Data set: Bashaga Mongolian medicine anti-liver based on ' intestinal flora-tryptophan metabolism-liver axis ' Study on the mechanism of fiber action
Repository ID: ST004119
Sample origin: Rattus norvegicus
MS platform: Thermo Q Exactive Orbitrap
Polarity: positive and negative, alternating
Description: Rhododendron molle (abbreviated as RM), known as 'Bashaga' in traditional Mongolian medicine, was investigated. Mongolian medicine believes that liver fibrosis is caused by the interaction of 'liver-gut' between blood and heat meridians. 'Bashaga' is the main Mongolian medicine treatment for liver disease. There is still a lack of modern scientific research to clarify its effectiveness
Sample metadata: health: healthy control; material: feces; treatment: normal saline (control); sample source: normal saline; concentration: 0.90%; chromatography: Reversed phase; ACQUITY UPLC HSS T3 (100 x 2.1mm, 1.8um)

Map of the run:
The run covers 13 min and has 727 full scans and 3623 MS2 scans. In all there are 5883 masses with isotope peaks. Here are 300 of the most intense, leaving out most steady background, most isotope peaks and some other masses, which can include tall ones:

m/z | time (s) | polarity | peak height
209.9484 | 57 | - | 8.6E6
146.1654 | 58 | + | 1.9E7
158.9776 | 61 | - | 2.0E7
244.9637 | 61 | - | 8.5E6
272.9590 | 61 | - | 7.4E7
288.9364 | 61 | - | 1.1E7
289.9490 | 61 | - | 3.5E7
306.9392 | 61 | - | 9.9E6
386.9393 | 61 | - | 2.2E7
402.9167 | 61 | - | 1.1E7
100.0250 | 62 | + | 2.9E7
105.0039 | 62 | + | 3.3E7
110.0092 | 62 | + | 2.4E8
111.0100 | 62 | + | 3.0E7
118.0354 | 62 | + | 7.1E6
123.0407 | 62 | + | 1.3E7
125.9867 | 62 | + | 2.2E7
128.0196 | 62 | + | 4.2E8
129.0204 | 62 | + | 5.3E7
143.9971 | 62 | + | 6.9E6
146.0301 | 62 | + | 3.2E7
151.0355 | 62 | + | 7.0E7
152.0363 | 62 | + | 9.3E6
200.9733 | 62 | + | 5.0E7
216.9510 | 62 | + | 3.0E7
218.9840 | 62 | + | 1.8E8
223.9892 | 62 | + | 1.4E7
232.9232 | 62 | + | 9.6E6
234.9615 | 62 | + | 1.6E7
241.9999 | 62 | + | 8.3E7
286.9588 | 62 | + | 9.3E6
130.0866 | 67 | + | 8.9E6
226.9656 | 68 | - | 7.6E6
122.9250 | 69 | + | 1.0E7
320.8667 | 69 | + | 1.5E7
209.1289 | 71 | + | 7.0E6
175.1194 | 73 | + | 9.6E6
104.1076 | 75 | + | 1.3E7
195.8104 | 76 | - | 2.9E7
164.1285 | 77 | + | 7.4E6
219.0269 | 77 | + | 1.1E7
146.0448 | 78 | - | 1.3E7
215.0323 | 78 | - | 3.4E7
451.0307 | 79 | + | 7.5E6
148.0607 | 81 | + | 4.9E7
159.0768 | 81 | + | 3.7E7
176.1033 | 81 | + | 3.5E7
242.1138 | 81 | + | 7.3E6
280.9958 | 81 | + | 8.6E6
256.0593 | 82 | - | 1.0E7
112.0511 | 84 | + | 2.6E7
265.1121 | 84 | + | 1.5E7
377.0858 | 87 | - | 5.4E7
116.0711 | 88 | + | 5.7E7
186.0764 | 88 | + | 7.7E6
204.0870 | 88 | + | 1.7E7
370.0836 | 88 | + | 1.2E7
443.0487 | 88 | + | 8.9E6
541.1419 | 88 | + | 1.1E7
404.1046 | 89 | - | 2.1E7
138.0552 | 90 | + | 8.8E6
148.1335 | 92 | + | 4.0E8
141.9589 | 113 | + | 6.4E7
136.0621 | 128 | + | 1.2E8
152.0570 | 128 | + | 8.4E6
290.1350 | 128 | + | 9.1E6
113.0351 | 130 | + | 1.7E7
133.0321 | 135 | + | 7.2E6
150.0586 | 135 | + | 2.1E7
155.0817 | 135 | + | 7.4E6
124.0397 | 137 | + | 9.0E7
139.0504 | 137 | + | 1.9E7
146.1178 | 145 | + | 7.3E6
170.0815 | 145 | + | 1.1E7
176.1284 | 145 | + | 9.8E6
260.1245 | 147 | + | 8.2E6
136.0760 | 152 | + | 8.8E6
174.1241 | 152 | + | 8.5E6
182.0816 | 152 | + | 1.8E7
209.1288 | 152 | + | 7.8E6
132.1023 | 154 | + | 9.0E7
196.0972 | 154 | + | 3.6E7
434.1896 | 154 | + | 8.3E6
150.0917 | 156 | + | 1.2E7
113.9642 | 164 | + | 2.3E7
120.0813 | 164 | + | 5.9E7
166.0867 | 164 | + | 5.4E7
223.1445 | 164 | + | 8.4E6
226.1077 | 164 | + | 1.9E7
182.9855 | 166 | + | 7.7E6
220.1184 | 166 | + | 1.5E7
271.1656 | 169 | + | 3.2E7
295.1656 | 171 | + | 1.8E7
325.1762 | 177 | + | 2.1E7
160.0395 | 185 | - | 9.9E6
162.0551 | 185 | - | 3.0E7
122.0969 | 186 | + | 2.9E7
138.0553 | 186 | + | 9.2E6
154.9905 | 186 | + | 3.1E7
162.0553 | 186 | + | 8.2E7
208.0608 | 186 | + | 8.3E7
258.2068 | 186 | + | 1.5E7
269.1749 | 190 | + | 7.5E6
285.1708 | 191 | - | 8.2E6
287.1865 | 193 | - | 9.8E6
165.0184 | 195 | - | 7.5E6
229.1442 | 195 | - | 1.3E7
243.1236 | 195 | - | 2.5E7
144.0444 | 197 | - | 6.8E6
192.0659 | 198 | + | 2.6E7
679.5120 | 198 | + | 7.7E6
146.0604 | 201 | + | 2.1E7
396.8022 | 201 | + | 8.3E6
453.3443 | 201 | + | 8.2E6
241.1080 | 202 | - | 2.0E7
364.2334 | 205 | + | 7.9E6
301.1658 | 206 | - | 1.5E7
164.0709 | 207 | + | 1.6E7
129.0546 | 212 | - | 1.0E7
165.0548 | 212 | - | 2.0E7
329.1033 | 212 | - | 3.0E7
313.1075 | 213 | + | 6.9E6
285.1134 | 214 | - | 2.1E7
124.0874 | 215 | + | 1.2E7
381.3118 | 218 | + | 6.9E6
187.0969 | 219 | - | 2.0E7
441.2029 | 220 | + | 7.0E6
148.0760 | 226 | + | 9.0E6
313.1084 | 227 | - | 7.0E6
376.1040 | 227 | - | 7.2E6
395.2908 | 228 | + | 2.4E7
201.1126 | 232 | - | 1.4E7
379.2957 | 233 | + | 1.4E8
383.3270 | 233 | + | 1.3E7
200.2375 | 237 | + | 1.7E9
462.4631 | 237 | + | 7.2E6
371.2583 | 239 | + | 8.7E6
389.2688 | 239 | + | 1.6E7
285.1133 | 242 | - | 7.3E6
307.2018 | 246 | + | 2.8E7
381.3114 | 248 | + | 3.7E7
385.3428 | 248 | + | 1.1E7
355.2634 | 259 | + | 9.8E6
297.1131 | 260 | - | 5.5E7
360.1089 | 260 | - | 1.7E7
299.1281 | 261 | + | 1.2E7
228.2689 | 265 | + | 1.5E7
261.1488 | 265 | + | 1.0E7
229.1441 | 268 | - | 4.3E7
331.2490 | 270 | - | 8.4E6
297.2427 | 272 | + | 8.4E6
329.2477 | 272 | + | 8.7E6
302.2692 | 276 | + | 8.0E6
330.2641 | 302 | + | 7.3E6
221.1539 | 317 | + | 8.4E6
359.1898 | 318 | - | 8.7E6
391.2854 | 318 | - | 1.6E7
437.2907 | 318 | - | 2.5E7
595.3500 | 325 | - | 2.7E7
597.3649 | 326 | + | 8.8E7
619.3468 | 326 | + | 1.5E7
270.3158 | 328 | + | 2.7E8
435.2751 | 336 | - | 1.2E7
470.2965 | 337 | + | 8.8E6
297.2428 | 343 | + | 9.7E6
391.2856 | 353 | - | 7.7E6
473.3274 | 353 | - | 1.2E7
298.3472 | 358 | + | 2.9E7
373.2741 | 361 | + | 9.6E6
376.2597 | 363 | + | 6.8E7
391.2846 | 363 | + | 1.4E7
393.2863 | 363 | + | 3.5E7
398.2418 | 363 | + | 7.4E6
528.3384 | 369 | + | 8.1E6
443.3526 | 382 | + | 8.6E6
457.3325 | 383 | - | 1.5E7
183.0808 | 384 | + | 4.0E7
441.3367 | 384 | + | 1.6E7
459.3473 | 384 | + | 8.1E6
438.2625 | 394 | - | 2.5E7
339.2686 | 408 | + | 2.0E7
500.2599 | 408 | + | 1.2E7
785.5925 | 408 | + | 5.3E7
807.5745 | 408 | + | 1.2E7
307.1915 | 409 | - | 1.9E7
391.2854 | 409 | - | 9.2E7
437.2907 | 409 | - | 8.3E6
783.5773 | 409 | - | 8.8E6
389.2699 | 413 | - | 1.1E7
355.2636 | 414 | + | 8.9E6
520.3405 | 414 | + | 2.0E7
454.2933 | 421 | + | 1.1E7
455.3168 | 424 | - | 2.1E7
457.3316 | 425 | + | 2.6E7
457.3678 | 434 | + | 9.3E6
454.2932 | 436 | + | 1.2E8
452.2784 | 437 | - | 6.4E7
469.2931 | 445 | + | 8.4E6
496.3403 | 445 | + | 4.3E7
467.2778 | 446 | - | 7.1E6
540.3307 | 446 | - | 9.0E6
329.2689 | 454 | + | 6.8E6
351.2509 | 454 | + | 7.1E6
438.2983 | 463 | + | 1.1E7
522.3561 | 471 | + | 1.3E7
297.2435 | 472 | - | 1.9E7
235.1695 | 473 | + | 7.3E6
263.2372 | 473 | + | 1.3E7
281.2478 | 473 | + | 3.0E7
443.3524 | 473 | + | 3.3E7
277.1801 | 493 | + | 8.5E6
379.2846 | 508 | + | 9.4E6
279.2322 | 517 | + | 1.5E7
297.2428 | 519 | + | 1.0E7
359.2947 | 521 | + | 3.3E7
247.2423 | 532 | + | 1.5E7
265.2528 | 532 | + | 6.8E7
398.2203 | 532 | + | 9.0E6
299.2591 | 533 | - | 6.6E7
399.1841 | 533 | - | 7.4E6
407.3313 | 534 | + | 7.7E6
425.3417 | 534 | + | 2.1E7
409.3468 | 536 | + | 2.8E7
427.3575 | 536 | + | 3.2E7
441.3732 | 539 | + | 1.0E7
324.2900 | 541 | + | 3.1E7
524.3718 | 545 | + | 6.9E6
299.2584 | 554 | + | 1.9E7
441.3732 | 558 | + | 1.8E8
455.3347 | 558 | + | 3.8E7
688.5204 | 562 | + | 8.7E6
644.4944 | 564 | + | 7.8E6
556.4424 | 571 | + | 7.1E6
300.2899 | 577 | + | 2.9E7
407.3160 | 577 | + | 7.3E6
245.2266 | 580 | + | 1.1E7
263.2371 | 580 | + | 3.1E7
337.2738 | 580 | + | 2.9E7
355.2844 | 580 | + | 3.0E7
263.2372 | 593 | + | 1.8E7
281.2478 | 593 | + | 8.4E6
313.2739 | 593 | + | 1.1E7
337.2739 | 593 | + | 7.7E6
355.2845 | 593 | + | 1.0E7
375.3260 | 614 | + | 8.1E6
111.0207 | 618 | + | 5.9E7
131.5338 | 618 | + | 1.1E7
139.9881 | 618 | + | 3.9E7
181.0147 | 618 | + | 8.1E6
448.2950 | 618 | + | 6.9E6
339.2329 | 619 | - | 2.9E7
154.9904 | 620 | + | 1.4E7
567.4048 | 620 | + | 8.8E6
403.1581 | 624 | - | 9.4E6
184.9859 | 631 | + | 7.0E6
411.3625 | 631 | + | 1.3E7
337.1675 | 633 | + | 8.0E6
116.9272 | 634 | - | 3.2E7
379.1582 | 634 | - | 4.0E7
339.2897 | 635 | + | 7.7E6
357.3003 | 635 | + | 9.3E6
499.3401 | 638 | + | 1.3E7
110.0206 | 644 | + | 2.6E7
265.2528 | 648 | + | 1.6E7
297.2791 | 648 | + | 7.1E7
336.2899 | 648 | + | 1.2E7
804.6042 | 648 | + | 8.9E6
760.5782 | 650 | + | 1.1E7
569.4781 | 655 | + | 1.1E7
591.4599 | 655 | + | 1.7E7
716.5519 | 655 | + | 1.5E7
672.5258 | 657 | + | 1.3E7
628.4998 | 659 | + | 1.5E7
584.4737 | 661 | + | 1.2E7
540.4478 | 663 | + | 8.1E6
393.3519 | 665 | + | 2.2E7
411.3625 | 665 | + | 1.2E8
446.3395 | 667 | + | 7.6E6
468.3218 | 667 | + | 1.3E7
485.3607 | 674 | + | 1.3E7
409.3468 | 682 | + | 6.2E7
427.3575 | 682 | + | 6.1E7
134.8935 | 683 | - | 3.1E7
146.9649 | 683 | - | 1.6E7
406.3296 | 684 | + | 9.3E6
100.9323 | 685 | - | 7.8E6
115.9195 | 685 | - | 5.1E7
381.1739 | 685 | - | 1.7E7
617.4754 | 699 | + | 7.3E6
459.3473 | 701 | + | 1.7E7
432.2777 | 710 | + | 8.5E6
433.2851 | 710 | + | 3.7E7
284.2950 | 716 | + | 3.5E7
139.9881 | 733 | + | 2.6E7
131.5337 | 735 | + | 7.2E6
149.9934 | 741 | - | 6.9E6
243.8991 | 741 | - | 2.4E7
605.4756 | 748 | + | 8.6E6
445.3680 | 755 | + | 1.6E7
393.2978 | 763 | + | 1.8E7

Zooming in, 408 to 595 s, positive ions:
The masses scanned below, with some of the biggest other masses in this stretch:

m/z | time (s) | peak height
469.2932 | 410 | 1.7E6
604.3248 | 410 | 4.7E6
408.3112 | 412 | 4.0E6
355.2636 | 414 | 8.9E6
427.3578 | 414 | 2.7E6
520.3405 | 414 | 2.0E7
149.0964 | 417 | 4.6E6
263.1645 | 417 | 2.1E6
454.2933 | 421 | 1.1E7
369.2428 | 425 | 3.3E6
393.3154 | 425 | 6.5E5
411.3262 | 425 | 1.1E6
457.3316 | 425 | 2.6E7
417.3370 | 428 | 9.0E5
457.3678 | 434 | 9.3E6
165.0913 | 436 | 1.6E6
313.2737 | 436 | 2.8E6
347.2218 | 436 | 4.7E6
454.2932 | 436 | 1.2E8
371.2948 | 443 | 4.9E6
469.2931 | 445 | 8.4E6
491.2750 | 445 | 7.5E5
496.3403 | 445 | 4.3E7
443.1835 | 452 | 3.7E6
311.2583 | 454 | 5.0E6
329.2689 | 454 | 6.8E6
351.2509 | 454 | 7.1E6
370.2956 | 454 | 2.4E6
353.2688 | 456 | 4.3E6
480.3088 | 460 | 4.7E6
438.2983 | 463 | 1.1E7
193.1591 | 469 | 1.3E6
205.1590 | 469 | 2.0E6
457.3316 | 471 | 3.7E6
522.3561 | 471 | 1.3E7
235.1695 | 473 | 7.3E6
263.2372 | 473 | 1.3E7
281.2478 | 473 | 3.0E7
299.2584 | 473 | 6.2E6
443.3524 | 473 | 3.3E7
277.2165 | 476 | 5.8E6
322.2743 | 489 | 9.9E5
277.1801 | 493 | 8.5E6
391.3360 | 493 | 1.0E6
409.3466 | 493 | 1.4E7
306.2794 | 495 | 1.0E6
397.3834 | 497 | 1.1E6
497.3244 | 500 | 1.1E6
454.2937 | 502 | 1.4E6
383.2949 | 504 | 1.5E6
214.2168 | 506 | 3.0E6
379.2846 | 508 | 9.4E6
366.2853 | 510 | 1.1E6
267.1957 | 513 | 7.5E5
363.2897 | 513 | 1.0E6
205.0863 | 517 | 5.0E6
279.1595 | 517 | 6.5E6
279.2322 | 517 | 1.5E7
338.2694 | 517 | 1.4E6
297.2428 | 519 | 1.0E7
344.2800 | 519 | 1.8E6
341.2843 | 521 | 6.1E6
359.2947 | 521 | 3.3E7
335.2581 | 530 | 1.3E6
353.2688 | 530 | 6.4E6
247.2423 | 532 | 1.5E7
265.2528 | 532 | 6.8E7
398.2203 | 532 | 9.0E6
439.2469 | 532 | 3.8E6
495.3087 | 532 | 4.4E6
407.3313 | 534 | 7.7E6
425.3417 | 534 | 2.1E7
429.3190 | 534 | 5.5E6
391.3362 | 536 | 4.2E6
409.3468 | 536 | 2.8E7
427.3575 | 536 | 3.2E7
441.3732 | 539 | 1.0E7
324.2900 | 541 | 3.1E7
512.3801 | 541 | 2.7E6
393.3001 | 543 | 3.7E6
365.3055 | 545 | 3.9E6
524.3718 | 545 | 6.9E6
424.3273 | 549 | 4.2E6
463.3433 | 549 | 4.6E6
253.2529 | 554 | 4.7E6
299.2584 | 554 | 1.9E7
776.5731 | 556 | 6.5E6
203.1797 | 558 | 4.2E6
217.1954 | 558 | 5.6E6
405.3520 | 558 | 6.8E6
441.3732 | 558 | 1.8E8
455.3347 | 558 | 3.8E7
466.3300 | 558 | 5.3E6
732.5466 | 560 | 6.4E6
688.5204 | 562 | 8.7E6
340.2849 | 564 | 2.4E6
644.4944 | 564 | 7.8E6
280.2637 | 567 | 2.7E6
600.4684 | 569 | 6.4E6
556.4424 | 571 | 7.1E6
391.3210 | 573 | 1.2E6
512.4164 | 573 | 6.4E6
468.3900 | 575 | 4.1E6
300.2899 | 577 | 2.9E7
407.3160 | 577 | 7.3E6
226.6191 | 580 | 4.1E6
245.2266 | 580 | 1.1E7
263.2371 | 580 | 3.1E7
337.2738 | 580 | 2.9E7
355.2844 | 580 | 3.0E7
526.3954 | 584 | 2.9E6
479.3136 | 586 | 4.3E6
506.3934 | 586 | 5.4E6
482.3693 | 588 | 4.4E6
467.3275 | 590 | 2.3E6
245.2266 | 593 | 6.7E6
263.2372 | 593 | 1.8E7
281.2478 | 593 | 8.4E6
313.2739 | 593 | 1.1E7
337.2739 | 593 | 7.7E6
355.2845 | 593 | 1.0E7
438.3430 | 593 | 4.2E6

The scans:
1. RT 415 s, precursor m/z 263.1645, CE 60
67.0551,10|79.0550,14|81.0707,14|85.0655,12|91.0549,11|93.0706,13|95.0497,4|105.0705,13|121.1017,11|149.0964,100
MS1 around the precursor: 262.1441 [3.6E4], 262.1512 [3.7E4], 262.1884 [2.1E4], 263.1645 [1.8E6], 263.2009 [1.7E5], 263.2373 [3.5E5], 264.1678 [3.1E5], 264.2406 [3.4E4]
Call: Composition C16H23O3+; not identified further. Estimated probability 1.00.
Assigned peaks: 67.0551: C5H7+ | 79.0550: C6H7+ | 81.0707: C6H9+ | 85.0655: C5H9O+ | 91.0549: C7H7+ | 93.0706: C7H9+ | 105.0705: C8H9+ | 121.1017: C9H13+ | 149.0964: C10H13O+

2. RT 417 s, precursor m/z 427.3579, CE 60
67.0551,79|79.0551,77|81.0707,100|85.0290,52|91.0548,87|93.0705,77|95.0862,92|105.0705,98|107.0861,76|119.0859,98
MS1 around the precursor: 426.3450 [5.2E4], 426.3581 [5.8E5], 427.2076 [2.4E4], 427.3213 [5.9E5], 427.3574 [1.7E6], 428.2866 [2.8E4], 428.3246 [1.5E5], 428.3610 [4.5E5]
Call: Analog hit: Protopanaxadiol | CC(C)=CCCC(C)(O)C1CCC2(C)C1C(O)CC1C3(C)CCC(O)C(C)(C)C3CCC12C | [M+H-2H2O]+ | delta +1.9793 | +O -CH2. That gives C29H47O2+. The link is tentative.
Assigned peaks: 67.0551: C5H7+ | 79.0551: C6H7+ | 81.0707: C6H9+ | 91.0548: C7H7+ | 93.0705: C7H9+ | 95.0862: C7H11+ | 105.0705: C8H9+ | 107.0861: C8H11+ | 119.0859: C9H11+

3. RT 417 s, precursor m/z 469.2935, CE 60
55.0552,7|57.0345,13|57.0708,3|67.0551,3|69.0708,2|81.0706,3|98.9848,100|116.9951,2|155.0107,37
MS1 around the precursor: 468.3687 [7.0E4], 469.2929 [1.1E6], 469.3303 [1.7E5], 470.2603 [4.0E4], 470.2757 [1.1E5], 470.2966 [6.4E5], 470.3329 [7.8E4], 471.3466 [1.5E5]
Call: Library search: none. Formula: undetermined.

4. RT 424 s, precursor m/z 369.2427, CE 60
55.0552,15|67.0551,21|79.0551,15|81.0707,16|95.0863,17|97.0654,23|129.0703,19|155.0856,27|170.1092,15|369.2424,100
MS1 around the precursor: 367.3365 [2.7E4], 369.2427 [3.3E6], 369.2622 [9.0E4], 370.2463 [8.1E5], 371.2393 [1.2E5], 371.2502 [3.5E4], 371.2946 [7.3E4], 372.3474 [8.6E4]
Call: Composition C24H33O3+; not identified further. Estimated probability 0.96.
Assigned peaks: 55.0552: C4H7+ | 67.0551: C5H7+ | 79.0551: C6H7+ | 81.0707: C6H9+ | 95.0863: C7H11+ | 97.0654: C6H9O+ | 129.0703: C10H9+ | 155.0856: C12H11+ | 170.1092: C13H14+• | 369.2424: precursor

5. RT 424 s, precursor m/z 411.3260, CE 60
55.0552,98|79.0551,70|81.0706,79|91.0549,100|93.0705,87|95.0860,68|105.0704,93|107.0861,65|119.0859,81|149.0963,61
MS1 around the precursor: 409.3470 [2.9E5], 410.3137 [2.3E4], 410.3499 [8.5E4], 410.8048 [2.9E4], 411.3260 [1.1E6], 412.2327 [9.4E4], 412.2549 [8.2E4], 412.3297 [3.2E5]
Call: Composition C28H43O2+; not identified further. Estimated probability 0.99.
Assigned peaks: 55.0552: C4H7+ | 79.0551: C6H7+ | 81.0706: C6H9+ | 91.0549: C7H7+ | 93.0705: C7H9+ | 95.0860: C7H11+ | 105.0704: C8H9+ | 107.0861: C8H11+ | 119.0859: C9H11+ | 149.0963: C10H13O+

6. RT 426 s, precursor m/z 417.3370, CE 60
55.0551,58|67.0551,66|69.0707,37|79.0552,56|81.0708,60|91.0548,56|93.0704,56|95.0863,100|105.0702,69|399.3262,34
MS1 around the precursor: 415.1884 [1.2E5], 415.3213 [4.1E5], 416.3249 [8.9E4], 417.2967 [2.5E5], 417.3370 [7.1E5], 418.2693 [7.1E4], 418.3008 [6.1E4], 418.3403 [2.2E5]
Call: Likely formula C27H44O3 ([M+H]+, ion C27H45O3+). Estimated probability 0.73. Class: Steroids and steroid derivatives.
Assigned peaks: 55.0551: C4H7+ | 67.0551: C5H7+ | 69.0707: C5H9+ | 79.0552: C6H7+ | 81.0708: C6H9+ | 91.0548: C7H7+ | 93.0704: C7H9+ | 95.0863: C7H11+ | 105.0702: C8H9+
Ranked candidates for C27H44O3 [M+H]+: 0.18 Calcitriol, C=C1C(=CC=C2CCCC3(C)C2CCC3C(C)CCCC(C)(C)O)CC(O)CC1O | 0.09 Secalciferol, C=C1CCC(O)CC1=CC=C1CCCC2(C)C1CCC2C(C)CCC(O)C(C)(C)O | 0.07 3beta,26-dihydroxycholest-5-en-7-one, CC(CO)CCCC(C)C1CCC2C3C(=O)C=C4CC(O)CCC4(C)C3CCC12C | 0.06 CCC1(O)CCC2(C)C(=CC(=O)C3C2CCC2(C)C(CCCC(C)(C)O)CCC32)C1 | 0.05 7-keto-25-hydroxycholesterol, CC(CCCC(C)(C)O)C1CCC2C3C(=O)C=C4CC(O)CCC4(C)C3CCC12C | 0.55 something else

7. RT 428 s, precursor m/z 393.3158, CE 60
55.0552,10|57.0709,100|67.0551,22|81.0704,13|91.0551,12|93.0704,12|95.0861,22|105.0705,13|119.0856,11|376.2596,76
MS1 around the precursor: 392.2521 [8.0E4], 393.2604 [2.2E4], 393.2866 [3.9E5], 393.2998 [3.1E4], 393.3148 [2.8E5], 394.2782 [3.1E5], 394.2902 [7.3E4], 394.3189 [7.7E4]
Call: Composition C28H41O+; not identified further. Another ion of the same compound would help confirm this. Estimated probability 0.95.
Assigned peaks: 55.0552: C4H7+ | 57.0709: C4H9+ | 67.0551: C5H7+ | 81.0704: C6H9+ | 91.0551: C7H7+ | 93.0704: C7H9+ | 95.0861: C7H11+ | 105.0705: C8H9+ | 119.0856: C9H11+

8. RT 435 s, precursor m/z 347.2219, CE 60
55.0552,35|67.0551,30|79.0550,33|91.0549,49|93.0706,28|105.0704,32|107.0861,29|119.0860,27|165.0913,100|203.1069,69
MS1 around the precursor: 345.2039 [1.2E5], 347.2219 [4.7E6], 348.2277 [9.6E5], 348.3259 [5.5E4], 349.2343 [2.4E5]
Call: Composition C21H31O4+; not identified further. Estimated probability 1.00.
Assigned peaks: 55.0552: C4H7+ | 67.0551: C5H7+ | 79.0550: C6H7+ | 91.0549: C7H7+ | 93.0706: C7H9+ | 105.0704: C8H9+ | 107.0861: C8H11+ | 119.0860: C9H11+ | 165.0913: C10H13O2+ | 203.1069: C13H15O2+
Ranked candidates for C21H30O4 [M+H]+: 0.09 CC(=O)Oc1c(C)c(C)c2c(c1C)CCC(C)(CCCC1(C)CO1)O2 | 0.07 Cc1c(C)c2c(c(C)c1O)C=CC(C)(CCCC(C)CCC(=O)O)O2 (in silico) | 0.84 something else

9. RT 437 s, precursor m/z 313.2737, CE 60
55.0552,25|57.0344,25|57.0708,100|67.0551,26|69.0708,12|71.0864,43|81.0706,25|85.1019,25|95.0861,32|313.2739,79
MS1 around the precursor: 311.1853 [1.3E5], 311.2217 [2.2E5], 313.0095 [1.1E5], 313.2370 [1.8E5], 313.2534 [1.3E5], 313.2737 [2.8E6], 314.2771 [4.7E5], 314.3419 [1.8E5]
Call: Composition C19H37O3+; not identified further. Estimated probability 1.00. Class: Glycerolipids. May be an in-source fragment.
Assigned peaks: 55.0552: C4H7+ | 57.0344: C3H5O+ | 57.0708: C4H9+ | 67.0551: C5H7+ | 69.0708: C5H9+ | 71.0864: C5H11+ | 81.0706: C6H9+ | 85.1019: C6H13+ | 95.0861: C7H11+ | 313.2739: precursor

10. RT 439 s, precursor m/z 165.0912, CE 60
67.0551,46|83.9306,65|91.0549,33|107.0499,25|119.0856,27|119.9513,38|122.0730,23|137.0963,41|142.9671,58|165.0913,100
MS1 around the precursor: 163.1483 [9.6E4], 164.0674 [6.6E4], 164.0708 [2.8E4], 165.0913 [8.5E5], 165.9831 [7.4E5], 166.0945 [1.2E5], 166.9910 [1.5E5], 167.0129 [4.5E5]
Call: Composition C10H13O2+; not identified further. Estimated probability 0.99.
Assigned peaks: 67.0551: C5H7+ (loss of C5H6O2) | 91.0549: C7H7+ (loss of C3H6O2) | 107.0499: C7H7O+ (loss of C3H6O) | 119.0856: C9H11+ (loss of CH2O2) | 122.0730: C8H10O+• | 137.0963: C9H13O+ (loss of CO) | 165.0913: precursor
Ranked candidates for C10H12O2 [M+H]+: 0.15 Duroquinone, CC1=C(C)C(=O)C(C)=C(C)C1=O | 0.03 CC1=C2CCC(C)C=C2OC1=O | 0.82 something else

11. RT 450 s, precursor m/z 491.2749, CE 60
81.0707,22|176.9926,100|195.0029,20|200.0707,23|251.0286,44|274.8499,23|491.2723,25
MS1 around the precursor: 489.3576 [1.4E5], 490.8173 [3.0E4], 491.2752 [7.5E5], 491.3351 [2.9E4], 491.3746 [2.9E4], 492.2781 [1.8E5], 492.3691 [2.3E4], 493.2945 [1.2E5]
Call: Probably LPG O-16:1, C22H45O8P, as [M+Na]+. Another ion of the same compound would help confirm this. Estimated probability 0.87.
Assigned peaks: 81.0707: C6H9+ | 176.9926: C3H7NaO5P+ | 491.2723: precursor

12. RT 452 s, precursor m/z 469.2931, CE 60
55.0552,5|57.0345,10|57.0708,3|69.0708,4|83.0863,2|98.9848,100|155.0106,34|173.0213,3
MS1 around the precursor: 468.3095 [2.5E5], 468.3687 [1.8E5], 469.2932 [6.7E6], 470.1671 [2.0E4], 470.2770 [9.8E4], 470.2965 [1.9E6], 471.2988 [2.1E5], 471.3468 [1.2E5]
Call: Comes out with scan 11, and together they fit one molecule, C22H45O8P, as [M+Na]+ there and [M+H]+ here. [M+H]+ of LPG O-16:1, C22H45O8P. Estimated probability 0.93.
Assigned peaks: 55.0552: C4H7+ | 57.0345: C3H5O+ | 69.0708: C5H9+ | 98.9848: H4O4P+ | 155.0106: C3H8O5P+

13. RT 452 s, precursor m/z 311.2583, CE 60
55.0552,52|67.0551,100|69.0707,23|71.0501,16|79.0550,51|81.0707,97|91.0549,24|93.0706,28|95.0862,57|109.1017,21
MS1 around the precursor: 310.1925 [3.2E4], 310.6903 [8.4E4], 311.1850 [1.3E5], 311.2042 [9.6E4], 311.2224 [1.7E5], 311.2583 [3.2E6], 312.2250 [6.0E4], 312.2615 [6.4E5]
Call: Composition C19H35O3+; not identified further. Estimated probability 1.00.
Assigned peaks: 55.0552: C4H7+ | 67.0551: C5H7+ | 69.0707: C5H9+ | 71.0501: C4H7O+ | 79.0550: C6H7+ | 81.0707: C6H9+ | 91.0549: C7H7+ | 93.0706: C7H9+ | 95.0862: C7H11+ | 109.1017: C8H13+

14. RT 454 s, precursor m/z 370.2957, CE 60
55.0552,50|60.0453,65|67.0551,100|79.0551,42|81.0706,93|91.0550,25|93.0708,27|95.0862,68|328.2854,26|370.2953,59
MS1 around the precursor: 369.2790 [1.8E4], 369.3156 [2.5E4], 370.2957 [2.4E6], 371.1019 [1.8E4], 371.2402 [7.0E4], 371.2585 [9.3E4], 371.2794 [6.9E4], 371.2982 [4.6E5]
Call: Ion formula probably C21H40NO4+. Estimated probability 0.57.
Assigned peaks: 55.0552: C4H7+ | 60.0453: C2H6NO+ | 67.0551: C5H7+ | 79.0551: C6H7+ | 81.0706: C6H9+ | 91.0550: C7H7+ | 93.0708: C7H9+ | 95.0862: C7H11+ | 328.2854: C19H38NO3+ (loss of C2H2O) | 370.2953: precursor

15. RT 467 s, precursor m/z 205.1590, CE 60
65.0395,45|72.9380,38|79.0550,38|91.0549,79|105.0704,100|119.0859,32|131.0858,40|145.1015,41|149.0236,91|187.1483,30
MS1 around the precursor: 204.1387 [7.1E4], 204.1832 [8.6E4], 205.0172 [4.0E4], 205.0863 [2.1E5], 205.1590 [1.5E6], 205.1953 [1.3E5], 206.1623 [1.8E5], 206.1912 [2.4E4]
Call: Composition C14H21O+; not identified further. Estimated probability 1.00.
Assigned peaks: 65.0395: C5H5+ | 79.0550: C6H7+ | 91.0549: C7H7+ | 105.0704: C8H9+ | 119.0859: C9H11+ (loss of C5H10O) | 131.0858: C10H11+ (loss of C4H10O) | 145.1015: C11H13+ (loss of C3H8O) | 187.1483: C14H19+ (loss of H2O)

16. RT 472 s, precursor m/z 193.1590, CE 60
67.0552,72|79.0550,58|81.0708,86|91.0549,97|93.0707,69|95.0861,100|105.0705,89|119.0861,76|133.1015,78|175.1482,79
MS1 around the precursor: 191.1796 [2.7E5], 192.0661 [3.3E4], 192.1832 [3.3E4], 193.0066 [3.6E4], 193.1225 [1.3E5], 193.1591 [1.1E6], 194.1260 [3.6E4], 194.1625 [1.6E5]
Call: Composition C13H21O+; not identified further. Estimated probability 1.00.
Assigned peaks: 67.0552: C5H7+ | 79.0550: C6H7+ | 81.0708: C6H9+ | 91.0549: C7H7+ | 93.0707: C7H9+ | 95.0861: C7H11+ (loss of C6H10O) | 105.0705: C8H9+ (loss of C5H12O) | 119.0861: C9H11+ (loss of C4H10O) | 133.1015: C10H13+ (loss of C3H8O) | 175.1482: C13H19+ (loss of H2O)

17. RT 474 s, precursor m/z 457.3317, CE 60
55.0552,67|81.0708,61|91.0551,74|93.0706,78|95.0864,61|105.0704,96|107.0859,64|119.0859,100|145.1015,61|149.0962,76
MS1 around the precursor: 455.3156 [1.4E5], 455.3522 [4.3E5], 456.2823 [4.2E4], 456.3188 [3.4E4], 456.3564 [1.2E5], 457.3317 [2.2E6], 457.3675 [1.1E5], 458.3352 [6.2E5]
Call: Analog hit: Zizyberanalic acid | C=C(C)C1CCC2(C(=O)O)CCC3(C)C(CCC4C5(C)C(C=O)C(O)C(C)(C)C5CCC43C)C12 | [M+H]+ | delta -14.0157 | -CH2. Formula C29H44O4, [M+H]+. Likely change: one CH2 fewer (demethylated form or lower homolog). The scaffold is a hypothesis.
Assigned peaks: 55.0552: C4H7+ | 81.0708: C6H9+ | 91.0551: C7H7+ | 93.0706: C7H9+ | 95.0864: C7H11+ | 105.0704: C8H9+ | 107.0859: C8H11+ | 119.0859: C9H11+ | 145.1015: C11H13+ | 149.0962: C10H13O+

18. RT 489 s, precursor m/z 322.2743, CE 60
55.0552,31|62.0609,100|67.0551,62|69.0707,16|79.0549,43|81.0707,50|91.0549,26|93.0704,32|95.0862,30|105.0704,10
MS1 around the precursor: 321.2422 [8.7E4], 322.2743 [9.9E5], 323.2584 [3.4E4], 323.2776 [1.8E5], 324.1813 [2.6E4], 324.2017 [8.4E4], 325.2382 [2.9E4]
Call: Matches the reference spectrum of NAE 18:3: C20H35NO2, ion [M+H]+. Belongs to N-acylethanolamine.
Assigned peaks: 55.0552: C4H7+ | 62.0609: C2H8NO+ | 67.0551: C5H7+ | 69.0707: C5H9+ | 79.0549: C6H7+ | 81.0707: C6H9+ | 91.0549: C7H7+ | 93.0704: C7H9+ | 95.0862: C7H11+

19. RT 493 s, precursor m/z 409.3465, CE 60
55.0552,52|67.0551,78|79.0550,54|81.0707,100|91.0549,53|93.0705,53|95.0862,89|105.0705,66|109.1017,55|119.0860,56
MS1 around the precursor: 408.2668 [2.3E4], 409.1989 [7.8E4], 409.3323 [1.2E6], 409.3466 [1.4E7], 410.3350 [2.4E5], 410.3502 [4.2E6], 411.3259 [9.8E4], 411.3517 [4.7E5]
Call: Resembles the [M+H-2H2O]+ spectrum of Protopanaxadiol (CC(C)=CCCC(C)(O)C1CCC2(C)C1C(O)CC1C3(C)CCC(O)C(C)(C)C3CCC12C, m/z 425.3778); the precursor differs by -CH4. Ion formula C29H45O+. The formula is firmer than the structure.
Assigned peaks: 55.0552: C4H7+ | 67.0551: C5H7+ | 79.0550: C6H7+ | 81.0707: C6H9+ | 91.0549: C7H7+ | 93.0705: C7H9+ | 95.0862: C7H11+ | 105.0705: C8H9+ | 109.1017: C8H13+ | 119.0860: C9H11+

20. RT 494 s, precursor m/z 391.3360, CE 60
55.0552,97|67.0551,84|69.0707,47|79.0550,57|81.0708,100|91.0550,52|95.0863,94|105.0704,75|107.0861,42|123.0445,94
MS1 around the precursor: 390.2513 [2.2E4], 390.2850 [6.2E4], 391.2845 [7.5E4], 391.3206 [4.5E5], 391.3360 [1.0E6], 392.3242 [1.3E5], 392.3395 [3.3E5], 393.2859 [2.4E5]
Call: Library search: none. Formula: undetermined. Low-mass fragments fit 123.0445 C7H7O2+, 107.0861 C8H11+, 105.0704 C8H9+, 95.0863 C7H11+, 91.0550 C7H7+, 81.0708 C6H9+, 79.0550 C6H7+, 69.0707 C5H9+, 67.0551 C5H7+.

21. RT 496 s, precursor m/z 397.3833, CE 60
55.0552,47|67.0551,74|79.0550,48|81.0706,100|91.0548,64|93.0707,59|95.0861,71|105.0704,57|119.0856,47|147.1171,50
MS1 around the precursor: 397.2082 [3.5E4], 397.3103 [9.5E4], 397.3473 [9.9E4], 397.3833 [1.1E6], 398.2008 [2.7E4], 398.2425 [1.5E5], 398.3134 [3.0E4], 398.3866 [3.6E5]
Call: Composition C29H49+; not identified further. Estimated probability 0.92. Class: Steroids and steroid derivatives.
Assigned peaks: 55.0552: C4H7+ | 67.0551: C5H7+ | 79.0550: C6H7+ | 81.0706: C6H9+ | 91.0548: C7H7+ | 93.0707: C7H9+ | 95.0861: C7H11+ | 105.0704: C8H9+ | 119.0856: C9H11+ | 147.1171: C11H15+

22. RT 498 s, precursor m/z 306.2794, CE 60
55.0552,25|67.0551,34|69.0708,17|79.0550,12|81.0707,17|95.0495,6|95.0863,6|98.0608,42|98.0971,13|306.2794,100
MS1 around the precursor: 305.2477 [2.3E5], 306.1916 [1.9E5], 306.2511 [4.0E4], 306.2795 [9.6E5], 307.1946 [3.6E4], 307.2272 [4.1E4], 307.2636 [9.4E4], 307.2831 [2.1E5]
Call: Composition C20H36NO+; not identified further. Estimated probability 1.00.
Assigned peaks: 55.0552: C4H7+ | 67.0551: C5H7+ | 69.0708: C5H9+ | 79.0550: C6H7+ | 81.0707: C6H9+ | 95.0495: C6H7O+ | 95.0863: C7H11+ | 98.0608: C5H8NO+ | 98.0971: C6H12N+ | 306.2794: precursor
Ranked candidates for C20H35NO [M+H]+: 0.29 2-[(8Z,11Z)-heptadeca-8,11-dienyl]-4,5-dihydro-1,3-oxazole, CCCCCC=CCC=CCCCCCCCC1=NCCO1 | 0.71 something else

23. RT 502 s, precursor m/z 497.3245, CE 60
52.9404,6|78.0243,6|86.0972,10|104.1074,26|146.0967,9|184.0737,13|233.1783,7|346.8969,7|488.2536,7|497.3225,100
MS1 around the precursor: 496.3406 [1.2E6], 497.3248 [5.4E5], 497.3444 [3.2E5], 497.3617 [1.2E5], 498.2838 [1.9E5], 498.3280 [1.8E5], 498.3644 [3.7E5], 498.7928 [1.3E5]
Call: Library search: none. Formula: undetermined. Low-mass fragments fit 146.0967 C10H12N+, 104.1074 C5H14NO+, 86.0972 C5H12N+.

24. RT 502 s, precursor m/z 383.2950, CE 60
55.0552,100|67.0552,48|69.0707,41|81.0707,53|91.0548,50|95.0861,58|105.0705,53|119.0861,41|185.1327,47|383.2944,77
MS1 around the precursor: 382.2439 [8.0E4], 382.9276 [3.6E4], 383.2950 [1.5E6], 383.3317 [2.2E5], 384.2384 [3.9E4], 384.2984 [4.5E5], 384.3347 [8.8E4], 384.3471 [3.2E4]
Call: Composition C26H39O2+; not identified further. Estimated probability 0.99. Class: Steroids and steroid derivatives.
Assigned peaks: 55.0552: C4H7+ | 67.0552: C5H7+ | 69.0707: C5H9+ | 81.0707: C6H9+ | 91.0548: C7H7+ | 95.0861: C7H11+ | 105.0705: C8H9+ | 119.0861: C9H11+ | 185.1327: C14H17+ | 383.2944: precursor
Ranked candidates: 0.26 CC(CCC(=O)O)C1CC=C2C3=C(CCC21C)C1(C)CCC(O)C(C)(C)C1CC3 as [M+H-H2O]+ | 0.04 CC=C1C(O)C2C(CCC3(C)C(C(C)CCC(=O)O)CCC23)C2(C)CCC(O)CC12 as [M+H-2H2O]+ | 0.70 something else

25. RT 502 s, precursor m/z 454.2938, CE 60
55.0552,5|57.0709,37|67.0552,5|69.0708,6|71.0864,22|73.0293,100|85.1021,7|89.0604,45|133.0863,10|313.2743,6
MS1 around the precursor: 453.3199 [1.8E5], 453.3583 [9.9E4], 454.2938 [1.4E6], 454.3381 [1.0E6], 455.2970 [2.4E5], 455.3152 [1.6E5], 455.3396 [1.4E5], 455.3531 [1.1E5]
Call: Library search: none. Formula: undetermined. Low-mass fragments fit 133.0863 C6H13O3+, 89.0604 C4H9O2+, 85.1021 C6H13+, 73.0293 C3H5O2+, 71.0864 C5H11+, 69.0708 C5H9+, 67.0552 C5H7+.

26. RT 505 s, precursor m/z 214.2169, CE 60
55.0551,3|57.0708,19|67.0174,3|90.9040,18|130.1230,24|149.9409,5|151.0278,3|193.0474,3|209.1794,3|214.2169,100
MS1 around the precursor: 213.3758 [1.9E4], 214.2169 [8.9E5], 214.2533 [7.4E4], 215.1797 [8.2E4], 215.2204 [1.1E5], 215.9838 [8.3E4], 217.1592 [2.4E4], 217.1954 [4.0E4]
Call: Likely formula C13H27NO ([M+H]+, ion C13H28NO+). Estimated probability 0.97.
Assigned peaks: 55.0551: C4H7+ | 57.0708: C4H9+ | 130.1230: C7H16NO+ (loss of C6H12) | 214.2169: precursor
Ranked candidates for C13H27NO [M+H]+: 0.14 N-hexylheptanamide, CCCCCCNC(=O)CCCCCC | 0.86 something else

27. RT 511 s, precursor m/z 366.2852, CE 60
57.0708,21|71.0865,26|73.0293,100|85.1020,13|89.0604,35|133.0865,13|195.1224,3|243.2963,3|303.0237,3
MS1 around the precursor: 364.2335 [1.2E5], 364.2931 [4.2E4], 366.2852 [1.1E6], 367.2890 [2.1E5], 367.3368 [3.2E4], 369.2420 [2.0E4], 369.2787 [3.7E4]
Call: Likely formula C18H36O6 ([M+NH4]+, ion C18H40NO6+). Estimated probability 0.95.
Assigned peaks: 57.0708: C4H9+ | 71.0865: C5H11+ | 73.0293: C3H5O2+ | 85.1020: C6H13+ | 89.0604: C4H9O2+ | 133.0865: C6H13O3+

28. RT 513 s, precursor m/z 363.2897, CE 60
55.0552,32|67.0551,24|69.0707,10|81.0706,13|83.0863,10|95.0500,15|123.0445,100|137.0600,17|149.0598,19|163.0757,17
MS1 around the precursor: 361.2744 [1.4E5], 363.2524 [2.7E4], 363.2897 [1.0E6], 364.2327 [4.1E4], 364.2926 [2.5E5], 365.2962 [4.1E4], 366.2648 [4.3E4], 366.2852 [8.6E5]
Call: Composition C23H39O3+; not identified further. Estimated probability 0.99.
Assigned peaks: 55.0552: C4H7+ | 67.0551: C5H7+ | 69.0707: C5H9+ | 81.0706: C6H9+ | 83.0863: C6H11+ | 95.0500: C6H7O+ | 123.0445: C7H7O2+ | 137.0600: C8H9O2+ | 149.0598: C9H9O2+ | 163.0757: C10H11O2+

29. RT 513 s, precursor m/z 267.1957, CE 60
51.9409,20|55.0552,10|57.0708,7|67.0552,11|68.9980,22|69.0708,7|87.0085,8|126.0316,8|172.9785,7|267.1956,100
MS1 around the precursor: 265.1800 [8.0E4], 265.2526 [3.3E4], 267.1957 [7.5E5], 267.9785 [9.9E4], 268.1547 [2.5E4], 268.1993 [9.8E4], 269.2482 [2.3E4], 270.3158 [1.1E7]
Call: Likely formula C16H26O3 ([M+H]+, ion C16H27O3+). Estimated probability 0.96. Class: Pyrans.
Assigned peaks: 55.0552: C4H7+ | 57.0708: C4H9+ | 67.0552: C5H7+ | 68.9980: C3HO2+ | 69.0708: C5H9+ | 87.0085: C3H3O3+ | 126.0316: C6H6O3+• | 267.1956: precursor
Ranked candidates for C16H26O3 [M+H]+: 0.48 4-hydroxy-6-undecylpyran-2-one, CCCCCCCCCCCc1cc(O)cc(=O)o1 | 0.24 4-hydroxy-6-(2-methyldecyl)-pyran-2-one, CCCCCCCCC(C)Cc1cc(O)cc(=O)o1 | 0.03 5-hydroxy-6-undecylpyran-2-one, CCCCCCCCCCCc1oc(=O)ccc1O | 0.25 something else

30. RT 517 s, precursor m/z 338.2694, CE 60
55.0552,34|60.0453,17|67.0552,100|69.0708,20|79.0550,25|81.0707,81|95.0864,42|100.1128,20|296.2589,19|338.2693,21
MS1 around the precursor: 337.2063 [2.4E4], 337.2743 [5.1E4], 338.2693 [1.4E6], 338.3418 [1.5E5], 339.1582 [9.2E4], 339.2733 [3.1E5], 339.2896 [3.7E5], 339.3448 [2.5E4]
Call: Composition C20H36NO3+; not identified further. Estimated probability 1.00.
Assigned peaks: 55.0552: C4H7+ | 60.0453: C2H6NO+ | 67.0552: C5H7+ | 69.0708: C5H9+ | 79.0550: C6H7+ | 81.0707: C6H9+ | 95.0864: C7H11+ | 100.1128: C6H14N+ | 338.2693: precursor
Ranked candidates for C20H35NO3 [M+H]+: 0.33 2-acetamidooctadeca-9,12-dienoic acid, CCCCCC=CCC=CCCCCCCC(NC(C)=O)C(=O)O | 0.10 [(2S,3R,11E)-2-acetamidohexadeca-11,15-dien-3-yl] acetate, C=CCCC=CCCCCCCCC(OC(C)=O)C(C)NC(C)=O | 0.57 something else

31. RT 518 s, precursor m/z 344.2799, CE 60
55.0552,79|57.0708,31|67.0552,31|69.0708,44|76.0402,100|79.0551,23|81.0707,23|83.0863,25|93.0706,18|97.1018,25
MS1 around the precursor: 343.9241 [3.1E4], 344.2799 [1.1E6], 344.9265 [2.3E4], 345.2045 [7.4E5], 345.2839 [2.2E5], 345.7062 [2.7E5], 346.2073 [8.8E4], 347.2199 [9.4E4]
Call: Composition C19H38NO4+; not identified further. Estimated probability 1.00. Class: Carboxylic acids and derivatives.
Assigned peaks: 55.0552: C4H7+ | 57.0708: C4H9+ | 67.0552: C5H7+ | 69.0708: C5H9+ | 76.0402: C2H6NO2+ | 79.0551: C6H7+ | 81.0707: C6H9+ | 83.0863: C6H11+ | 93.0706: C7H9+ | 97.1018: C7H13+

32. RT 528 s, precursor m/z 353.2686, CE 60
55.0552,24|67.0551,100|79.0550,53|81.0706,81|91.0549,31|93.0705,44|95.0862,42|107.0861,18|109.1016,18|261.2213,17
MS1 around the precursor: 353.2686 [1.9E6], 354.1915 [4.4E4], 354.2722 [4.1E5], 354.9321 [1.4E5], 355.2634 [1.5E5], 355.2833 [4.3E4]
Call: Probably MG 18:3, C21H36O4, as [M+H]+. Estimated probability 0.77.
Assigned peaks: 55.0552: C4H7+ | 67.0551: C5H7+ | 79.0550: C6H7+ | 81.0706: C6H9+ | 91.0549: C7H7+ | 93.0705: C7H9+ | 95.0862: C7H11+ | 107.0861: C8H11+ | 109.1016: C8H13+

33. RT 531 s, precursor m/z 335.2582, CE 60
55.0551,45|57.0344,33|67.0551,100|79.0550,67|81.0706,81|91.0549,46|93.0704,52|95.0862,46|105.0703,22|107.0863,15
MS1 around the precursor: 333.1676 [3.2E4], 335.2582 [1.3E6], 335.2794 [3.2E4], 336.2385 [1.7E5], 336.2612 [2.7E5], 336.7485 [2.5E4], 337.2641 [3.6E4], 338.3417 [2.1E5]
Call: Comes out with scan 32, and the two masses fit one molecule, C21H36O4, as [M+H]+ there and [M+H-H2O]+ here. So this ion is probably C21H35O3+.
Assigned peaks: 55.0551: C4H7+ | 57.0344: C3H5O+ | 67.0551: C5H7+ | 79.0550: C6H7+ | 81.0706: C6H9+ | 91.0549: C7H7+ | 93.0704: C7H9+ | 95.0862: C7H11+ | 105.0703: C8H9+ | 107.0863: C8H11+

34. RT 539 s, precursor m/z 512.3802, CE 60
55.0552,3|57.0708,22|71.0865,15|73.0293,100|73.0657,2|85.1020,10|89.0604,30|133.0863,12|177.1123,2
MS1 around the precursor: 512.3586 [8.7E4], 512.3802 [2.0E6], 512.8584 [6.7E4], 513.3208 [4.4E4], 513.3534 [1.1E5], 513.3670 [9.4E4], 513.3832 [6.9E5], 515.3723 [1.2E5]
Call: Likely formula C25H50O9 ([M+NH4]+, ion C25H54NO9+). Estimated probability 0.91. Class: Carboxylic acids and derivatives.
Assigned peaks: 57.0708: C4H9+ | 71.0865: C5H11+ | 73.0293: C3H5O2+ | 85.1020: C6H13+ | 89.0604: C4H9O2+ | 133.0863: C6H13O3+
Ranked candidates for C25H50O9 [M+NH4]+: 0.16 CCCCCCCCCCOCCOCCOCCOCCOCCOCCOCCOC=O (in silico) | 0.84 something else

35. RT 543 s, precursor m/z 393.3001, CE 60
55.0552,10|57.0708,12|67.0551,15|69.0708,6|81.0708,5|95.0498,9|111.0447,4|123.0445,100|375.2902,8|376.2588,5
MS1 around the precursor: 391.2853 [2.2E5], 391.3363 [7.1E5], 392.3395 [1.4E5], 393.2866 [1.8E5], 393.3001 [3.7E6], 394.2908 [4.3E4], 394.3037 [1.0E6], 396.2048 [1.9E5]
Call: Likely formula C24H40O4 ([M+H]+, ion C24H41O4+). Estimated probability 0.94.
Assigned peaks: 55.0552: C4H7+ | 57.0708: C4H9+ | 67.0551: C5H7+ | 69.0708: C5H9+ | 81.0708: C6H9+ | 95.0498: C6H7O+ | 111.0447: C6H7O2+ | 123.0445: C7H7O2+ | 375.2902: C24H39O3+ (loss of H2O)

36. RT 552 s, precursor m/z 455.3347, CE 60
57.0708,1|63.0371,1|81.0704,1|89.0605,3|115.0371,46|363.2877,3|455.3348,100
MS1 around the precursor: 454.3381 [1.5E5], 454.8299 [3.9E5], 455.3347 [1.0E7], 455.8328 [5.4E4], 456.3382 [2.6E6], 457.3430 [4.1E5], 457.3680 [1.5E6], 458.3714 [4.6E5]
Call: Likely formula C24H48O6 ([M+Na]+, ion C24H48NaO6+). Estimated probability 0.99.
Assigned peaks: 115.0371: C3H8NaO3+ | 455.3348: precursor

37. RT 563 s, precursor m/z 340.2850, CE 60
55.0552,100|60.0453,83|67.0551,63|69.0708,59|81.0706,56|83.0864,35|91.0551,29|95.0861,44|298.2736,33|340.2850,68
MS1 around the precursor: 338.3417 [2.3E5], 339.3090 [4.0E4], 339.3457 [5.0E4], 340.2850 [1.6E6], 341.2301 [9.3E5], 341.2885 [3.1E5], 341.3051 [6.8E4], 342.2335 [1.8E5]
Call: Composition C20H38NO3+; not identified further. Estimated probability 1.00.
Assigned peaks: 55.0552: C4H7+ | 60.0453: C2H6NO+ | 67.0551: C5H7+ | 69.0708: C5H9+ | 81.0706: C6H9+ | 83.0864: C6H11+ | 91.0551: C7H7+ | 95.0861: C7H11+ | 340.2850: precursor

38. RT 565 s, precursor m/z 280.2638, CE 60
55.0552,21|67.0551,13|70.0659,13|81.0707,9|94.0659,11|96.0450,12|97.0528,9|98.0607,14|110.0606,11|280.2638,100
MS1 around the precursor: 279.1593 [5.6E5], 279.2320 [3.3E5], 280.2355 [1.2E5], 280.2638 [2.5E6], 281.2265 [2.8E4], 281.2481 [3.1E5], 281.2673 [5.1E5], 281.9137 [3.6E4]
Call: Composition C18H34NO+; not identified further. Estimated probability 1.00.
Assigned peaks: 55.0552: C4H7+ | 67.0551: C5H7+ | 70.0659: C4H8N+ | 81.0707: C6H9+ | 94.0659: C6H8N+ | 96.0450: C5H6NO+ | 98.0607: C5H8NO+ | 110.0606: C6H8NO+ | 280.2638: precursor

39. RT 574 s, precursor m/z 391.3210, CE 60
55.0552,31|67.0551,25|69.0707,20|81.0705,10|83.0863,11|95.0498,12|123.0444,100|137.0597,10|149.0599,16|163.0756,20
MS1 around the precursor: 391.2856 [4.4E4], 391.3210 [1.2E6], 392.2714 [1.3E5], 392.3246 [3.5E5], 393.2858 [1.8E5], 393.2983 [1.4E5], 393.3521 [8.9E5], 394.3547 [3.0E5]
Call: Composition C25H43O3+; not identified further. Estimated probability 1.00.
Assigned peaks: 55.0552: C4H7+ | 67.0551: C5H7+ | 69.0707: C5H9+ | 81.0705: C6H9+ | 83.0863: C6H11+ | 95.0498: C6H7O+ | 123.0444: C7H7O2+ | 137.0597: C8H9O2+ | 149.0599: C9H9O2+ | 163.0756: C10H11O2+
Ranked candidates for C25H42O3 [M+H]+: 0.10 1-(3,5-dihydroxyphenyl)nonadecan-2-one, CCCCCCCCCCCCCCCCCC(=O)Cc1cc(O)cc(O)c1 | 0.03 OCCCCCCCCCCC=CCCCCCCCc1cc(O)cc(O)c1 (in silico) | 0.87 something else

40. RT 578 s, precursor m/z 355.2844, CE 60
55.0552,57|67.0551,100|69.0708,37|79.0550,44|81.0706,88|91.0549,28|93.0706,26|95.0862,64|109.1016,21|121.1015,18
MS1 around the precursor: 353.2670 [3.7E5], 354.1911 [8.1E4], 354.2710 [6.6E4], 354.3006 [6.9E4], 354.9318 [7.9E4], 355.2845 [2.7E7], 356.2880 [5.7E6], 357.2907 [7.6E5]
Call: Tentative: MG 18:2 (C21H38O4, [M+H]+). (monoacylglycerol).
Assigned peaks: 55.0552: C4H7+ | 67.0551: C5H7+ | 69.0708: C5H9+ | 79.0550: C6H7+ | 81.0706: C6H9+ | 91.0549: C7H7+ | 93.0706: C7H9+ | 95.0862: C7H11+ | 109.1016: C8H13+ | 121.1015: C9H13+

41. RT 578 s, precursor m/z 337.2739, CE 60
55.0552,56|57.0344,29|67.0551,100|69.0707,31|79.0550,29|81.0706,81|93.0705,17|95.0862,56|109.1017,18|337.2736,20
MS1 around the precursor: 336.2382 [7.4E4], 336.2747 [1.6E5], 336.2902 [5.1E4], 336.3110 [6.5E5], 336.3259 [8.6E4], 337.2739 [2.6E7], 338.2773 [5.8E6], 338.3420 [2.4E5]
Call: Appears at about the same time as scan 40, and together they fit one molecule, C21H38O4, as [M+H]+ there and [M+H-H2O]+ here. That would make the ion C21H37O3+.
Assigned peaks: 55.0552: C4H7+ | 57.0344: C3H5O+ | 67.0551: C5H7+ | 69.0707: C5H9+ | 79.0550: C6H7+ | 81.0706: C6H9+ | 93.0705: C7H9+ | 95.0862: C7H11+ | 109.1017: C8H13+ | 337.2736: precursor

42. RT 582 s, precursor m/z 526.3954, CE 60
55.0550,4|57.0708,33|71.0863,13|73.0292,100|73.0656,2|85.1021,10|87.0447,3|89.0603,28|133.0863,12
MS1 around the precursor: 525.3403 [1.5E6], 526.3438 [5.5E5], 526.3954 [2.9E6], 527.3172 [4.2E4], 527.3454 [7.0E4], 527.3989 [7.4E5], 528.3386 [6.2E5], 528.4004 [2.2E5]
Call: Likely formula C26H52O9 ([M+NH4]+, ion C26H56NO9+). Estimated probability 0.93. Class: Carboxylic acids and derivatives.
Assigned peaks: 55.0550: C4H7+ | 57.0708: C4H9+ | 71.0863: C5H11+ | 73.0292: C3H5O2+ | 85.1021: C6H13+ | 89.0603: C4H9O2+ | 133.0863: C6H13O3+
Ranked candidates for C26H52O9 [M+NH4]+: 0.09 CCCCCCCCCCCOCCOCCOCCOCCOCCOCCOCCOC=O (in silico) | 0.06 CCCCCCCCCCCC(=O)OCCOCCOCCOCCOCCOCCOCCO | 0.85 something else

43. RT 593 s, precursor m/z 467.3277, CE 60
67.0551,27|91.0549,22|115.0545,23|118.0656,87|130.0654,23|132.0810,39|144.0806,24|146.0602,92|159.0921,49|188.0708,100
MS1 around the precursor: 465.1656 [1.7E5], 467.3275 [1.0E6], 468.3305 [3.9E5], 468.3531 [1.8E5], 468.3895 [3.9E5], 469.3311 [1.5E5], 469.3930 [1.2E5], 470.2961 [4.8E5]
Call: Likely formula C29H42N2O3 ([M+H]+, ion C29H43N2O3+). Estimated probability 0.94. Class: Carboxylic acids and derivatives.
Assigned peaks: 67.0551: C5H7+ | 91.0549: C7H7+ | 115.0545: C9H7+ | 118.0656: C8H8N+ | 130.0654: C9H8N+ | 132.0810: C9H10N+ | 144.0806: C10H10N+ | 146.0602: C9H8NO+ | 159.0921: C10H11N2+ | 188.0708: C11H10NO2+

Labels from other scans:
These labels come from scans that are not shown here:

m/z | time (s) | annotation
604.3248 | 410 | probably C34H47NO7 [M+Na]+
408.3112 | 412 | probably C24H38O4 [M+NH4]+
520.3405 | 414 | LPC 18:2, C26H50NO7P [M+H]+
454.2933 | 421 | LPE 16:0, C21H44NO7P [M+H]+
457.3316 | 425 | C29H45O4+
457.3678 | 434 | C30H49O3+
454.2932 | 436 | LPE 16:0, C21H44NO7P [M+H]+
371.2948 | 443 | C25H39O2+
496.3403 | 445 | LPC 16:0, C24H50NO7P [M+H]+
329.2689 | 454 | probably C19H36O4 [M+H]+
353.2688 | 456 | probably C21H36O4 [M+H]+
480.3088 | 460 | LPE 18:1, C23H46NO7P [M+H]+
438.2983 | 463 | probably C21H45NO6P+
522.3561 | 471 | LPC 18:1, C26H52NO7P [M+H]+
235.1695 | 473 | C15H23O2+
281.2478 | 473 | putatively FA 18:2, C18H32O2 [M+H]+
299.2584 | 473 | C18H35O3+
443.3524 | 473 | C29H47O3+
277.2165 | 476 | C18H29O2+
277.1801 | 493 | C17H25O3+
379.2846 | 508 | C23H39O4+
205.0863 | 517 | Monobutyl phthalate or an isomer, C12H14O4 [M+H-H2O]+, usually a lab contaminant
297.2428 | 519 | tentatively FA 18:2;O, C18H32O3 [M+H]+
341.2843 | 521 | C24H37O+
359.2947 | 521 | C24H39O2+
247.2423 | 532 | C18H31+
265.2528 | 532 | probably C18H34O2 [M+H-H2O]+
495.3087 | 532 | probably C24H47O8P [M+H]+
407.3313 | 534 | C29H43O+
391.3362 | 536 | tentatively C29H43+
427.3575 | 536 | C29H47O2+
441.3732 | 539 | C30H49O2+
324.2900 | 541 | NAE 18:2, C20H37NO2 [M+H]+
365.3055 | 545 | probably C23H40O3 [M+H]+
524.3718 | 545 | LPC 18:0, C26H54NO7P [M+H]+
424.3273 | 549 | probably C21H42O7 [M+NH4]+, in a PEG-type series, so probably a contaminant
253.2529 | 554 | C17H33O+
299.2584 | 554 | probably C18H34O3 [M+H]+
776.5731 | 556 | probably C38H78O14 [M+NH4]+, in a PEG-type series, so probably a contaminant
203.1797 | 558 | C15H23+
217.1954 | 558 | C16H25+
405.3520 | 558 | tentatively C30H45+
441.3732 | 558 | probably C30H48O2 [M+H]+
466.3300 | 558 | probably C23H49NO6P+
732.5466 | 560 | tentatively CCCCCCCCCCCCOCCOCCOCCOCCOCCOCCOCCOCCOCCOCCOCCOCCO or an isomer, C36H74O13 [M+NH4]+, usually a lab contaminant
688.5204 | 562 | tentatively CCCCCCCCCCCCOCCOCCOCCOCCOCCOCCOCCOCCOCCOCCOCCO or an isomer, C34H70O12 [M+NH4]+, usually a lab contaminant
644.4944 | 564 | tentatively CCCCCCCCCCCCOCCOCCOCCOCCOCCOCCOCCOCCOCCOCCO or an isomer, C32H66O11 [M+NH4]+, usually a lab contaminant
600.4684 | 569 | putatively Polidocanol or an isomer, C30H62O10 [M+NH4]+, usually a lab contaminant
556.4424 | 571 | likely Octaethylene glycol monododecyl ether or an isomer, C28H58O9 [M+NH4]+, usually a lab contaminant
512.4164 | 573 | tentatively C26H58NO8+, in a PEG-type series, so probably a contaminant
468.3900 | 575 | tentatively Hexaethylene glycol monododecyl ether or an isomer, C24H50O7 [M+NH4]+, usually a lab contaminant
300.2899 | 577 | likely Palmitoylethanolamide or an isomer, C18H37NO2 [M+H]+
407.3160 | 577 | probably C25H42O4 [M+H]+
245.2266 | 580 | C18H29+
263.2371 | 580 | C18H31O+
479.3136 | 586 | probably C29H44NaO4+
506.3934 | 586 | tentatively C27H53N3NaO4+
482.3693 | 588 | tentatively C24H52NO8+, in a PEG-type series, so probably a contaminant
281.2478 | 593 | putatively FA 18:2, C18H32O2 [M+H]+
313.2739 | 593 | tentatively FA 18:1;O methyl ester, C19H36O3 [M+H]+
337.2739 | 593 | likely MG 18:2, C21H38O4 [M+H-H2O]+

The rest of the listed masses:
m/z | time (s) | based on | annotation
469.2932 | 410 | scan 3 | unlabelled
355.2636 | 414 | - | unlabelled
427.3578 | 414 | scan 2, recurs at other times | C29H47O2+ (perhaps background, or a peak's tail)
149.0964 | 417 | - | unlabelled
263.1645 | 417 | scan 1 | C16H23O3+
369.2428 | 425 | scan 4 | C24H33O3+
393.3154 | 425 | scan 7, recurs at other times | probably C28H41O+ (perhaps background, or a peak's tail)
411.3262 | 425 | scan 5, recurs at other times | C28H43O2+ (perhaps background, or a peak's tail)
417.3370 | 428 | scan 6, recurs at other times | probably C27H44O3 [M+H]+ (perhaps background, or a peak's tail)
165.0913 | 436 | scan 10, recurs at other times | C10H13O2+ (perhaps background, or a peak's tail)
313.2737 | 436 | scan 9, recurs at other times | C19H37O3+ (perhaps background, or a peak's tail)
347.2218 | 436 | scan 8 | C21H31O4+
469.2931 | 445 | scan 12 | LPG O-16:1, C22H45O8P [M+H]+
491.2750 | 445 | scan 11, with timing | probably [M+Na]+ of the molecule that gives 469.2931 (LPG O-16:1)
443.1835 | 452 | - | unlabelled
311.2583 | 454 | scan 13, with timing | probably [M+H-H2O]+ of the molecule that gives 329.2689 (C19H36O4)
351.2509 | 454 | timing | probably [M+Na]+ of the molecule that gives 329.2689 (C19H36O4)
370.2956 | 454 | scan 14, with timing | probably [M+NH4]+ of the molecule that gives 353.2688 (C21H36O4)
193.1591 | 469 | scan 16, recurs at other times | C13H21O+ (perhaps background, or a peak's tail)
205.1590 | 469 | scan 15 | C14H21O+
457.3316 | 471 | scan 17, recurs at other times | probably C29H44O4 [M+H]+ (perhaps background, or a peak's tail)
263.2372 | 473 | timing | probably [M+H-H2O]+ of the molecule that gives 281.2478 (putatively FA 18:2)
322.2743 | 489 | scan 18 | putatively NAE 18:3, C20H35NO2 [M+H]+
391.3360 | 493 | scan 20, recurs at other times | unlabelled (perhaps background, or a peak's tail)
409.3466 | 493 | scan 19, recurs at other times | C29H45O+ (perhaps background, or a peak's tail)
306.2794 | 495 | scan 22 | C20H36NO+
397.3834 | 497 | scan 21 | C29H49+
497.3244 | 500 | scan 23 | unlabelled
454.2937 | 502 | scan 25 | unlabelled
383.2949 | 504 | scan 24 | C26H39O2+
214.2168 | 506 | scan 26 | probably C13H27NO [M+H]+
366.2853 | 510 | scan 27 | probably C18H36O6 [M+NH4]+
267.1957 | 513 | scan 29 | probably C16H26O3 [M+H]+
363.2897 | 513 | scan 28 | C23H39O3+
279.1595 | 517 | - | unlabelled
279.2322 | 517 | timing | probably [M+H-H2O]+ of the molecule that gives 297.2428 (tentatively FA 18:2;O)
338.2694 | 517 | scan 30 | C20H36NO3+
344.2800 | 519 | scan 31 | C19H38NO4+
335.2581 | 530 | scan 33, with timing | probably [M+H-H2O]+ of the molecule that gives 353.2688 (likely MG 18:3)
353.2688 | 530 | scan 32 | likely MG 18:3, C21H36O4 [M+H]+
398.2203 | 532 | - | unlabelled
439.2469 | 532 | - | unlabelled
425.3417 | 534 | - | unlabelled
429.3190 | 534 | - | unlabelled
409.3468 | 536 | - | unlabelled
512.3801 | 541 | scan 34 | probably C25H50O9 [M+NH4]+, in a PEG-type series, so probably a contaminant
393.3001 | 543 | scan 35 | probably C24H40O4 [M+H]+
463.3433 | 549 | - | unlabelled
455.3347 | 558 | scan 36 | probably C24H48O6 [M+Na]+
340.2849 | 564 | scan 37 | C20H38NO3+
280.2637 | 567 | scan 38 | C18H34NO+
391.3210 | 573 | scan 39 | C25H43O3+
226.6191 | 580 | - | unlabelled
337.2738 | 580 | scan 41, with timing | probably [M+H-H2O]+ of the molecule that gives 355.2844 (tentatively MG 18:2 or an isomer)
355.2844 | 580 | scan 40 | tentatively MG 18:2 or an isomer, C21H38O4 [M+H]+
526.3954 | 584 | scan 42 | probably C26H52O9 [M+NH4]+, in a PEG-type series, so probably a contaminant
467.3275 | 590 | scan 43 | probably C29H42N2O3 [M+H]+
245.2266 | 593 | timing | probably [M+H-2H2O]+ of the molecule that gives 281.2478 (putatively FA 18:2)
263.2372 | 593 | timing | probably [M+H-H2O]+ of the molecule that gives 281.2478 (putatively FA 18:2)
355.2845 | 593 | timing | probably [M+H]+ of the molecule that gives 337.2739 (likely MG 18:2)
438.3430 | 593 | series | likely a PEG-type polymer or detergent, in a series with steps of C2H4O

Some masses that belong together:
- At 445 s, 2 masses probably come from one molecule, LPG O-16:1 (C22H45O8P): 469.2931 [M+H]+ and 491.2750 [M+Na]+.
- At 454 s, 3 masses probably come from one molecule, C19H36O4: 329.2689 [M+H]+, 351.2509 [M+Na]+ and 311.2583 [M+H-H2O]+.
- At 456 s, 2 masses probably come from one molecule, C21H36O4: 353.2688 [M+H]+ and 370.2956 [M+NH4]+.
- At 473 s, 2 masses probably come from one molecule, putatively FA 18:2 (C18H32O2): 281.2478 [M+H]+ and 263.2372 [M+H-H2O]+.
- At 519 s, 2 masses probably come from one molecule, tentatively FA 18:2;O (C18H32O3): 297.2428 [M+H]+ and 279.2322 [M+H-H2O]+.
- At 530 s, 2 masses probably come from one molecule, likely MG 18:3 (C21H36O4): 353.2688 [M+H]+ and 335.2581 [M+H-H2O]+.
- At 580 s, 2 masses probably come from one molecule, tentatively MG 18:2 or an isomer (C21H38O4): 355.2844 [M+H]+ and 337.2738 [M+H-H2O]+.
- At 593 s, 3 masses probably come from one molecule, putatively FA 18:2 (C18H32O2): 281.2478 [M+H]+, 263.2372 [M+H-H2O]+ and 245.2266 [M+H-2H2O]+.
- At 593 s, 2 masses probably come from one molecule, likely MG 18:2 (C21H38O4): 337.2739 [M+H-H2O]+ and 355.2845 [M+H]+.